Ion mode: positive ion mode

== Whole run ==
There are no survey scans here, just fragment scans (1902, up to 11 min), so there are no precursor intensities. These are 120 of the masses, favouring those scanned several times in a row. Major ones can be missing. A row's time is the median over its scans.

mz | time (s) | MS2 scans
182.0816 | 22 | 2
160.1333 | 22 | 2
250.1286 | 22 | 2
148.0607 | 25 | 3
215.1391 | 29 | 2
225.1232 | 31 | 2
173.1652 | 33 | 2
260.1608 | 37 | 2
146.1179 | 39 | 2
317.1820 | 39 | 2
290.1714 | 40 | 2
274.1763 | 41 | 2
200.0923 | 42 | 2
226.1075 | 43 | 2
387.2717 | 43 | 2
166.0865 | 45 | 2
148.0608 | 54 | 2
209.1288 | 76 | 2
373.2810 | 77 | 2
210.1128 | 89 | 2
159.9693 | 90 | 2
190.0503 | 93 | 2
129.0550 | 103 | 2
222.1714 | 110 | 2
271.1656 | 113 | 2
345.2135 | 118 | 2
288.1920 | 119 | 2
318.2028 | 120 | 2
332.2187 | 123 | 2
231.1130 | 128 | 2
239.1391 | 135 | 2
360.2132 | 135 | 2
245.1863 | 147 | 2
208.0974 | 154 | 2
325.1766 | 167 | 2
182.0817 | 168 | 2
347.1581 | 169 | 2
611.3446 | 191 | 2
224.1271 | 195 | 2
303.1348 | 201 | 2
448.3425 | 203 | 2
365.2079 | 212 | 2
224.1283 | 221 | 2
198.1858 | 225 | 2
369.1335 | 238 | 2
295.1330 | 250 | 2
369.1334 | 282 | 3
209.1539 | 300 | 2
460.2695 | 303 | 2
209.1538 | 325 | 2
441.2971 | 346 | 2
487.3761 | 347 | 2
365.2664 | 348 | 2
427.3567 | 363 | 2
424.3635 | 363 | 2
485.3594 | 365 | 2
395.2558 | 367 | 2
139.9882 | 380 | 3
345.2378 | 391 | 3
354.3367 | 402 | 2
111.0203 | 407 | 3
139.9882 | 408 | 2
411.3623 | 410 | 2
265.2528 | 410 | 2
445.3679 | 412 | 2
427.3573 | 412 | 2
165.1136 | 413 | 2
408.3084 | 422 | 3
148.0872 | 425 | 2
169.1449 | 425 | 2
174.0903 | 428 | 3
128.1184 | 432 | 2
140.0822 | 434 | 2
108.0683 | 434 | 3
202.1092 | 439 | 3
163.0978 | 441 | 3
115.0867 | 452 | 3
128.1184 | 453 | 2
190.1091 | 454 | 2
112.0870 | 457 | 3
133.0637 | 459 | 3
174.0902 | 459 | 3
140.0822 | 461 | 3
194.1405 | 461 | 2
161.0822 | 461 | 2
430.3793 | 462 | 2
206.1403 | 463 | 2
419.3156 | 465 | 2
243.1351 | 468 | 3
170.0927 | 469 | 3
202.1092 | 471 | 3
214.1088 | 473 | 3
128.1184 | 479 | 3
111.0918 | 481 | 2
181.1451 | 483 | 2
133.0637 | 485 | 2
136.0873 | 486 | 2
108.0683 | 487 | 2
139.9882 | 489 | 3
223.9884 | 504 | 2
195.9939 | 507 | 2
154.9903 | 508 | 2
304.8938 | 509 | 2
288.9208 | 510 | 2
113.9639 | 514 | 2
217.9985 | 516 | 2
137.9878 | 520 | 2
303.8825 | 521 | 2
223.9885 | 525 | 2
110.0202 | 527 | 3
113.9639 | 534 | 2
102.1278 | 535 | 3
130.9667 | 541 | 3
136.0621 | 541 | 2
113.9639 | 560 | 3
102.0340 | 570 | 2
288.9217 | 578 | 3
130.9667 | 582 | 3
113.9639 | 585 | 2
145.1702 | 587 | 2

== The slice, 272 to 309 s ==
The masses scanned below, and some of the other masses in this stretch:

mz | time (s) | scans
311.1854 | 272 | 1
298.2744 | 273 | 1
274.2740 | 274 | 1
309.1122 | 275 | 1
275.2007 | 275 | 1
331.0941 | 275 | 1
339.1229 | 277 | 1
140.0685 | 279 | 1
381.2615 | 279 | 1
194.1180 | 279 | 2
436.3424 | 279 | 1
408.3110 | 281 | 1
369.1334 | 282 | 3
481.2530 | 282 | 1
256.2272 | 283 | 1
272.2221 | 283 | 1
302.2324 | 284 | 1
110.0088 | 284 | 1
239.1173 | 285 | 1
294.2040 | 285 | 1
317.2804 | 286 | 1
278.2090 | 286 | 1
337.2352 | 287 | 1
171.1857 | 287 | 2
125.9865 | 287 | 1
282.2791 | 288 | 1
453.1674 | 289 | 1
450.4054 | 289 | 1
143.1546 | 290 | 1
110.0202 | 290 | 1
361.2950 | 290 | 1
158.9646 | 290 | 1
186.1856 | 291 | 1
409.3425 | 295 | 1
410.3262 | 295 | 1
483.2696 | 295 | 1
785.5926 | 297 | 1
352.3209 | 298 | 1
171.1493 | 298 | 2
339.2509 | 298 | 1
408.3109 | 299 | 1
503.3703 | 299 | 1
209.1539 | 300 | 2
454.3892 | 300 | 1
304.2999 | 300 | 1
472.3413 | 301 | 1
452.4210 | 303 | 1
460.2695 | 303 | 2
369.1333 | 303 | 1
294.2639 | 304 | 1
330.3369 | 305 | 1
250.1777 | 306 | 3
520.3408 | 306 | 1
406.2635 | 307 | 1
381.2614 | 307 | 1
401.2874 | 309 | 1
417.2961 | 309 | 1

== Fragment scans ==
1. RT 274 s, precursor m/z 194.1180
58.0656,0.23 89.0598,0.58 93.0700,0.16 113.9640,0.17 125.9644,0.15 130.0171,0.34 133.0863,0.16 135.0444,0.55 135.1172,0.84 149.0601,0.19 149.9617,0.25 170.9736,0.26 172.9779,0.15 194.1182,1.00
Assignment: Losses from the precursor: C2H7N to 149.0601, C3H9N to 135.0444. Best ion formula, uncertain: C11H16NO2+. The call may need more than this one scan.
Possible structures (probability): 0.21 (3-carboxyphenyl)methyl-trimethylazanium, C[N+](C)(C)Cc1cccc(C(=O)O)c1 as [M]+; 0.11 (4-carboxyphenyl)methyl-trimethylazanium, C[N+](C)(C)Cc1ccc(C(=O)O)cc1 as [M]+; 0.05 1,3-Benzodioxolylbutanamine, CCC(N)Cc1ccc2c(c1)OCO2 as [M+H]+; 0.63 other

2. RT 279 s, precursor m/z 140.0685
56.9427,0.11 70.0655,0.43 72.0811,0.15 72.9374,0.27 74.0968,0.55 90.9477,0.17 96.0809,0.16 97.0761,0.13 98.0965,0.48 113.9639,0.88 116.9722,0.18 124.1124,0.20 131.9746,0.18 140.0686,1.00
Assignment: Low-mass fragments fit 72.0811 C4H10N+, 70.0655 C4H8N+. Formula: undetermined. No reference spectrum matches.

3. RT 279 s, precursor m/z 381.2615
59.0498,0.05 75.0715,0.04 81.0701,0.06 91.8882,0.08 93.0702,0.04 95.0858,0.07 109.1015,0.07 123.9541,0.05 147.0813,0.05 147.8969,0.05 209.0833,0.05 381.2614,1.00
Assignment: Best ion formula, uncertain: C20H38NaO5+. This ion alone may not settle the call.

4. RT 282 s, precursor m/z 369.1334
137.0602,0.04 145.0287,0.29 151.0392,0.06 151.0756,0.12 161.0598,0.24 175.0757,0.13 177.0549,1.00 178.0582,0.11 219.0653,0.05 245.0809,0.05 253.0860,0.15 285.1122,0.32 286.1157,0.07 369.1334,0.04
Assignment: Likely curcumin, COc1cc(C=CC(=O)CC(=O)C=Cc2ccc(O)c(OC)c2)ccc1O (C21H20O6, [M+H]+).
Possible structures for C21H20O6 [M+H]+ (probability): 0.87 curcumin, COc1cc(C=CC(=O)CC(=O)C=Cc2ccc(O)c(OC)c2)ccc1O; 0.13 other

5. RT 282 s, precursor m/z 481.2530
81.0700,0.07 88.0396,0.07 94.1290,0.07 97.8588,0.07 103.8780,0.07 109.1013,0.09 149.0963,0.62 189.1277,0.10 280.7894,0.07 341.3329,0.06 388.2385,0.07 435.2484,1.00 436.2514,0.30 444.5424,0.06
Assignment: Losses from the precursor: CH2O2 to 435.2484. Low-mass fragments fit 149.0963 C10H13O+, 109.1013 C8H13+, 88.0396 C3H6NO2+, 81.0700 C6H9+. Formula: undetermined. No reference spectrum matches.

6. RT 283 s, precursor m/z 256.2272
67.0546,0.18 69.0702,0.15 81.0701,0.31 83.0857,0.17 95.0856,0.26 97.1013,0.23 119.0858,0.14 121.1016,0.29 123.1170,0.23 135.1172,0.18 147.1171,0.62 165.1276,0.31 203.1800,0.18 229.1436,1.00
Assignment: Best ion formula, uncertain: C15H30NO2+.

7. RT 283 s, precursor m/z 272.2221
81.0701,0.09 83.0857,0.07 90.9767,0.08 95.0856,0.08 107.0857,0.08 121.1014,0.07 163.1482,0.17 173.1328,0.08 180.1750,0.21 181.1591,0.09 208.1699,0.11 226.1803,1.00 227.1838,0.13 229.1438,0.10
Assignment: Losses from the precursor: C2H6O to 226.1803. C15H30NO3+; most likely C15H29NO3 as [M+H]+. No structure assigned.

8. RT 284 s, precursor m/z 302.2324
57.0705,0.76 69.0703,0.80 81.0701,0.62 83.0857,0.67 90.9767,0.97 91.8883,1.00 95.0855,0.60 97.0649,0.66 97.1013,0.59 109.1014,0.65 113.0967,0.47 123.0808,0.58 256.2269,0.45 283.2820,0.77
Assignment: Losses from the precursor: CH2O2 to 256.2269. Best ion formula, uncertain: C16H32NO4+.

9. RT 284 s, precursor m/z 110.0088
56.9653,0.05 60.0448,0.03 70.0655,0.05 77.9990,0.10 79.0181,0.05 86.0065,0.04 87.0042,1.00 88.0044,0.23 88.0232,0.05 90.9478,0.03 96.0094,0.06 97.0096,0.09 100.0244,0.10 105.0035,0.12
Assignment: Probably not a sample metabolite as such: magnesium adduct ion, MgC3H4NO2+.

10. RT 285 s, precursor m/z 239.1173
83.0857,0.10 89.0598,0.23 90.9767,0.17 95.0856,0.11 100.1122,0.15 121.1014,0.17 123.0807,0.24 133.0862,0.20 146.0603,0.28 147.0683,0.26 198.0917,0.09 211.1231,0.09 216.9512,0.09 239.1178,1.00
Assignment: Losses from the precursor: CO to 211.1231. Best ion formula, uncertain: C15H15N2O+. This scan alone may not settle the call.

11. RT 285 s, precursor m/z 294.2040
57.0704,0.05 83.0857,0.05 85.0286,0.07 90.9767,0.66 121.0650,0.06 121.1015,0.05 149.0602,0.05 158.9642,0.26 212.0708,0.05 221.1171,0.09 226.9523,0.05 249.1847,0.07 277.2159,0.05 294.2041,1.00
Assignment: Appears at about the same time as scan 7, and the two masses fit one molecule, C15H29NO3, as [M+H]+ there and [M+Na]+ here. The ion is then C15H29NNaO3+.

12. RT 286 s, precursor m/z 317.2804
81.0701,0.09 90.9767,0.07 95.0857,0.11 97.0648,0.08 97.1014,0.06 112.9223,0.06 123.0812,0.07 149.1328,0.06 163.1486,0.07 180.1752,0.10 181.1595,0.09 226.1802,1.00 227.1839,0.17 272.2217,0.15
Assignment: Losses from the precursor: C2H7N to 272.2217. Low-mass fragments fit 97.1014 C7H13+, 97.0648 C6H9O+, 95.0857 C7H11+, 81.0701 C6H9+. Formula: undetermined. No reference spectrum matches.

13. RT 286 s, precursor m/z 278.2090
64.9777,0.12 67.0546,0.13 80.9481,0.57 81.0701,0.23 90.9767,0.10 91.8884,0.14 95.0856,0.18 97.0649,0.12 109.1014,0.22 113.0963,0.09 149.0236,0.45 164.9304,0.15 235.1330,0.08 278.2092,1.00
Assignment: Ion formula C15H29NNaO2+; adduct and structure open. This ion alone may not settle the call.

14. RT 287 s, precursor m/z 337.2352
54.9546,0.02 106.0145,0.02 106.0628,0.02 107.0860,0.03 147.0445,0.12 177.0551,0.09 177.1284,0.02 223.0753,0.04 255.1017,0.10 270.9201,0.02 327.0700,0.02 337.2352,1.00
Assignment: Best ion formula, uncertain: C18H34NaO4+.

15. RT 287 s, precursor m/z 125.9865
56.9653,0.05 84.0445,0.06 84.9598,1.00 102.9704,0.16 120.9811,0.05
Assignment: Probably not a sample metabolite as such: calcium adduct ion, CaC3H4NO2+.

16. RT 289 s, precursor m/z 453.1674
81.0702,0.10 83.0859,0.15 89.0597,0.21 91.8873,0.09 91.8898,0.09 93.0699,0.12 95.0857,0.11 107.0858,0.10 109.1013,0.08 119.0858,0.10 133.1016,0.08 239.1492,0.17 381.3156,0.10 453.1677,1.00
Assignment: Best ion formula, uncertain: C24H30KO6+.

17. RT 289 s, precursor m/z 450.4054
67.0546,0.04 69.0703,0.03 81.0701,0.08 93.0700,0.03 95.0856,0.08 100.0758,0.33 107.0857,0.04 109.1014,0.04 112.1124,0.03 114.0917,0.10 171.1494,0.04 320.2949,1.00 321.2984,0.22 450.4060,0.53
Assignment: C27H52N3O2+; most likely C27H51N3O2 as [M+H]+. No structure assigned.

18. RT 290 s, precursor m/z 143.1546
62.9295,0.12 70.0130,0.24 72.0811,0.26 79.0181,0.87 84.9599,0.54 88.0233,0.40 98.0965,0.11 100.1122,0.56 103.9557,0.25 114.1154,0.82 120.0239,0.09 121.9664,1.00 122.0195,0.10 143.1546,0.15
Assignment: Losses from the precursor: C2H7N to 98.0965. C8H19N2+; most likely C8H18N2 as [M+H]+. No structure assigned. Much of the strong signal is not assigned to this ion.

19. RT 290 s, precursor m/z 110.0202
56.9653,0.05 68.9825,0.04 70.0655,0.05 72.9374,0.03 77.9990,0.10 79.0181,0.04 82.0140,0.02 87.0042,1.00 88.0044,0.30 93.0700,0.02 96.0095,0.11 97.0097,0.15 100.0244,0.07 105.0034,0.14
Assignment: Reads as inorganic or metal-containing ion.

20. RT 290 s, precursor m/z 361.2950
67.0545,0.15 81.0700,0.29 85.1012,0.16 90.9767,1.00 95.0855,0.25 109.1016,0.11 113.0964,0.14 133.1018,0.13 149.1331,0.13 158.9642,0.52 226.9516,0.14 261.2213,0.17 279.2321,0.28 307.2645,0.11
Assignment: Losses from the precursor: 3 H2O to 307.2645. C20H41O5+; most likely C20H40O5 as [M+H]+. No structure assigned. This scan alone may not settle the call.

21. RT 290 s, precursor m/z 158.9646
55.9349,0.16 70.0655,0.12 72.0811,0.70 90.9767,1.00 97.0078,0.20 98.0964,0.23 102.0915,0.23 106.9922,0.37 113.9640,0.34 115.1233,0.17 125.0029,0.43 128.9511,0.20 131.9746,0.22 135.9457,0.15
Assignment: Formula: undetermined. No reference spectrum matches.

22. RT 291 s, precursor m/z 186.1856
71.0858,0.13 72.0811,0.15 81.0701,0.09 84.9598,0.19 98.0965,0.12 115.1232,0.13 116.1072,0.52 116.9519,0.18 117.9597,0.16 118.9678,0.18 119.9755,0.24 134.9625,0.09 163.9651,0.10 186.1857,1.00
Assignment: C11H24NO+; most likely C11H23NO as [M+H]+. No structure assigned.

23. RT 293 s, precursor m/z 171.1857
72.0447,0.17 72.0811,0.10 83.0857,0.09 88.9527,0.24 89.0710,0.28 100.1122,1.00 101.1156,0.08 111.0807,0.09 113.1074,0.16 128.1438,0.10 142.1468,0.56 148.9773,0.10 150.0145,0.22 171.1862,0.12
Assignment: C10H23N2+; most likely C10H22N2 as [M+H]+. No structure assigned.

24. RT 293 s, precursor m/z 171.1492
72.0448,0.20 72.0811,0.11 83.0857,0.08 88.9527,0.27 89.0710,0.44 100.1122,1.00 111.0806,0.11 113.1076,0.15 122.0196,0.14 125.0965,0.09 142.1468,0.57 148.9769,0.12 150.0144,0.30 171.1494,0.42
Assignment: C9H19N2O+; most likely C9H18N2O as [M+H]+. No structure assigned.

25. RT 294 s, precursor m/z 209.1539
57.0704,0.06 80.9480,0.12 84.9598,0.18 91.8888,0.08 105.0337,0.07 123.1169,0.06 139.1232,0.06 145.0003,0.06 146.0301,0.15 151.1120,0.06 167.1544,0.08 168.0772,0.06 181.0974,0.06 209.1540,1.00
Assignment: Best ion formula, uncertain: C13H21O2+.

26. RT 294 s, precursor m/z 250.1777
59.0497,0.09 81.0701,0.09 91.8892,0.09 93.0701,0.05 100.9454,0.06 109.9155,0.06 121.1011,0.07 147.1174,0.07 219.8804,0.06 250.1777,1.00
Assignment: Ion formula C13H25NNaO2+; adduct and structure open. This ion alone may not settle the call.

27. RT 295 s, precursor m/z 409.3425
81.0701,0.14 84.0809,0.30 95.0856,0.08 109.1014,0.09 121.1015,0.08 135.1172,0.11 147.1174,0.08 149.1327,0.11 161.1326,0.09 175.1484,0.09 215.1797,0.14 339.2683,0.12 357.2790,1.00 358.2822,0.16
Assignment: Best ion formula, uncertain: C24H45N2O3+. Much of the strong signal is not assigned to this ion.

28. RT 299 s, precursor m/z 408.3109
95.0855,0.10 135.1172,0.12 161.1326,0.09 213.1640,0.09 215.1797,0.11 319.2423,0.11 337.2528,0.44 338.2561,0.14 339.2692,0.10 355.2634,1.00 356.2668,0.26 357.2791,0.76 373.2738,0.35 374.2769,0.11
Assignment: Ion formula C24H42NO4+; adduct and structure open. Class: Steroids and steroid derivatives.

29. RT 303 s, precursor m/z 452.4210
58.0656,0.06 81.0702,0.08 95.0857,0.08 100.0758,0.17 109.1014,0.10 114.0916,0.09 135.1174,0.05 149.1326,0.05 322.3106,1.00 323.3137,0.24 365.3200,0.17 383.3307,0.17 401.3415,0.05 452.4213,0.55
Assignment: C27H54N3O2+; most likely C27H53N3O2 as [M+H]+. No structure assigned.

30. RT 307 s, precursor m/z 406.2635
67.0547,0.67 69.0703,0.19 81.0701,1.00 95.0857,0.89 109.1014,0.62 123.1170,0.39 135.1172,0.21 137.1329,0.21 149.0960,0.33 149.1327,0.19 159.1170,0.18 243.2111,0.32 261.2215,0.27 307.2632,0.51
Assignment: Low-mass fragments fit 123.1170 C9H15+, 109.1014 C8H13+, 95.0857 C7H11+, 81.0701 C6H9+, 67.0547 C5H7+. Formula: undetermined. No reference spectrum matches.

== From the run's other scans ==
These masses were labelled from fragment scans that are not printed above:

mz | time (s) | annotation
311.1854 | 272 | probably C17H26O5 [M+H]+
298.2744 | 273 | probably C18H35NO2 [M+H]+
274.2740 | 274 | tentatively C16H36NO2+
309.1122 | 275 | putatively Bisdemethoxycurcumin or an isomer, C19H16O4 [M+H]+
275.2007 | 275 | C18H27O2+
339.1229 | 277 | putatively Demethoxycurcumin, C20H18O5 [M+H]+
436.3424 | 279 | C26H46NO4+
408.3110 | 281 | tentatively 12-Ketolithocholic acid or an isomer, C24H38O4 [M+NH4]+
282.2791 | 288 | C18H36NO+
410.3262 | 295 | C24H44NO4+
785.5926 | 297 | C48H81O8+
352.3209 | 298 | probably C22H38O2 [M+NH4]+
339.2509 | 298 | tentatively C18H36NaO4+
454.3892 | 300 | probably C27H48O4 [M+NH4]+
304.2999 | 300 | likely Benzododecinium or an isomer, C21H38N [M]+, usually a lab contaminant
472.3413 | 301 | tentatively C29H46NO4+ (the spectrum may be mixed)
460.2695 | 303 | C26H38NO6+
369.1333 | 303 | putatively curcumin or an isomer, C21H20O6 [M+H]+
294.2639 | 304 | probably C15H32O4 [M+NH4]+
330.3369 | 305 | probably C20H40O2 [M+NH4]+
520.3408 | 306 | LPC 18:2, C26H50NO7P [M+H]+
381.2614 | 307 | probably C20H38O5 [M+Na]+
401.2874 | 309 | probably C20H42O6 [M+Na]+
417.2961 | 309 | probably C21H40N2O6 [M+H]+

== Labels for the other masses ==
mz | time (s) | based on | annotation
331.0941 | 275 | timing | probably [M+Na]+ of the molecule that gives 309.1122 (putatively Bisdemethoxycurcumin or an isomer)
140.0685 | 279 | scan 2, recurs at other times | no label (perhaps background, or a peak's tail)
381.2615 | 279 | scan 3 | tentatively C20H38NaO5+
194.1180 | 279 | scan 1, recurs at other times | tentatively C11H16NO2+ (perhaps background, or a peak's tail)
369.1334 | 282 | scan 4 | likely curcumin, C21H20O6 [M+H]+
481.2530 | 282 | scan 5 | no label
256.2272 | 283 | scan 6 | tentatively C15H30NO2+
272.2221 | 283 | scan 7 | probably C15H29NO3 [M+H]+
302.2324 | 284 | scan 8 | tentatively C16H32NO4+
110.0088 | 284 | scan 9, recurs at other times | probably a magnesium adduct ion (perhaps background, or a peak's tail)
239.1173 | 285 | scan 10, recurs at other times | tentatively C15H15N2O+ (perhaps background, or a peak's tail)
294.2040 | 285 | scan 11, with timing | probably [M+Na]+ of the molecule that gives 272.2221 (C15H29NO3)
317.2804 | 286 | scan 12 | no label
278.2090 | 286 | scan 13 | probably C15H29NNaO2+
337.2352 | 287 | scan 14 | tentatively C18H34NaO4+
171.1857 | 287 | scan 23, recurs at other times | probably C10H22N2 [M+H]+ (perhaps background, or a peak's tail)
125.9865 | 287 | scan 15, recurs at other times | probably a calcium adduct ion (perhaps background, or a peak's tail)
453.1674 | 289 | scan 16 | tentatively C24H30KO6+
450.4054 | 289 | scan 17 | probably C27H51N3O2 [M+H]+
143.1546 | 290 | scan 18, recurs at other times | probably C8H18N2 [M+H]+ (the spectrum may be mixed) (perhaps background, or a peak's tail)
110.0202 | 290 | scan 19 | probably an inorganic or metal-containing ion
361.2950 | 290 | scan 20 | probably C20H40O5 [M+H]+
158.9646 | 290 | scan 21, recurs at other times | no label (perhaps background, or a peak's tail)
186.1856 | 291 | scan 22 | probably C11H23NO [M+H]+
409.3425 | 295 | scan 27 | tentatively C24H45N2O3+ (the spectrum may be mixed)
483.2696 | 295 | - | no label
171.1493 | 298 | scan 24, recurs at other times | probably C9H18N2O [M+H]+ (perhaps background, or a peak's tail)
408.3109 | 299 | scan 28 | C24H42NO4+
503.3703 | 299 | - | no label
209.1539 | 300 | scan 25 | tentatively C13H21O2+
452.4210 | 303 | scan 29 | probably C27H53N3O2 [M+H]+
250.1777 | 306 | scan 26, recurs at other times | probably C13H25NNaO2+ (perhaps background, or a peak's tail)
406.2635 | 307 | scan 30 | no label

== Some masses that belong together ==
- At 275 s, 2 masses probably come from one molecule, putatively Bisdemethoxycurcumin or an isomer (C19H16O4): 309.1122 [M+H]+ and 331.0941 [M+Na]+.
- At 283 s, 2 masses probably come from one molecule, C15H29NO3: 272.2221 [M+H]+ and 294.2040 [M+Na]+.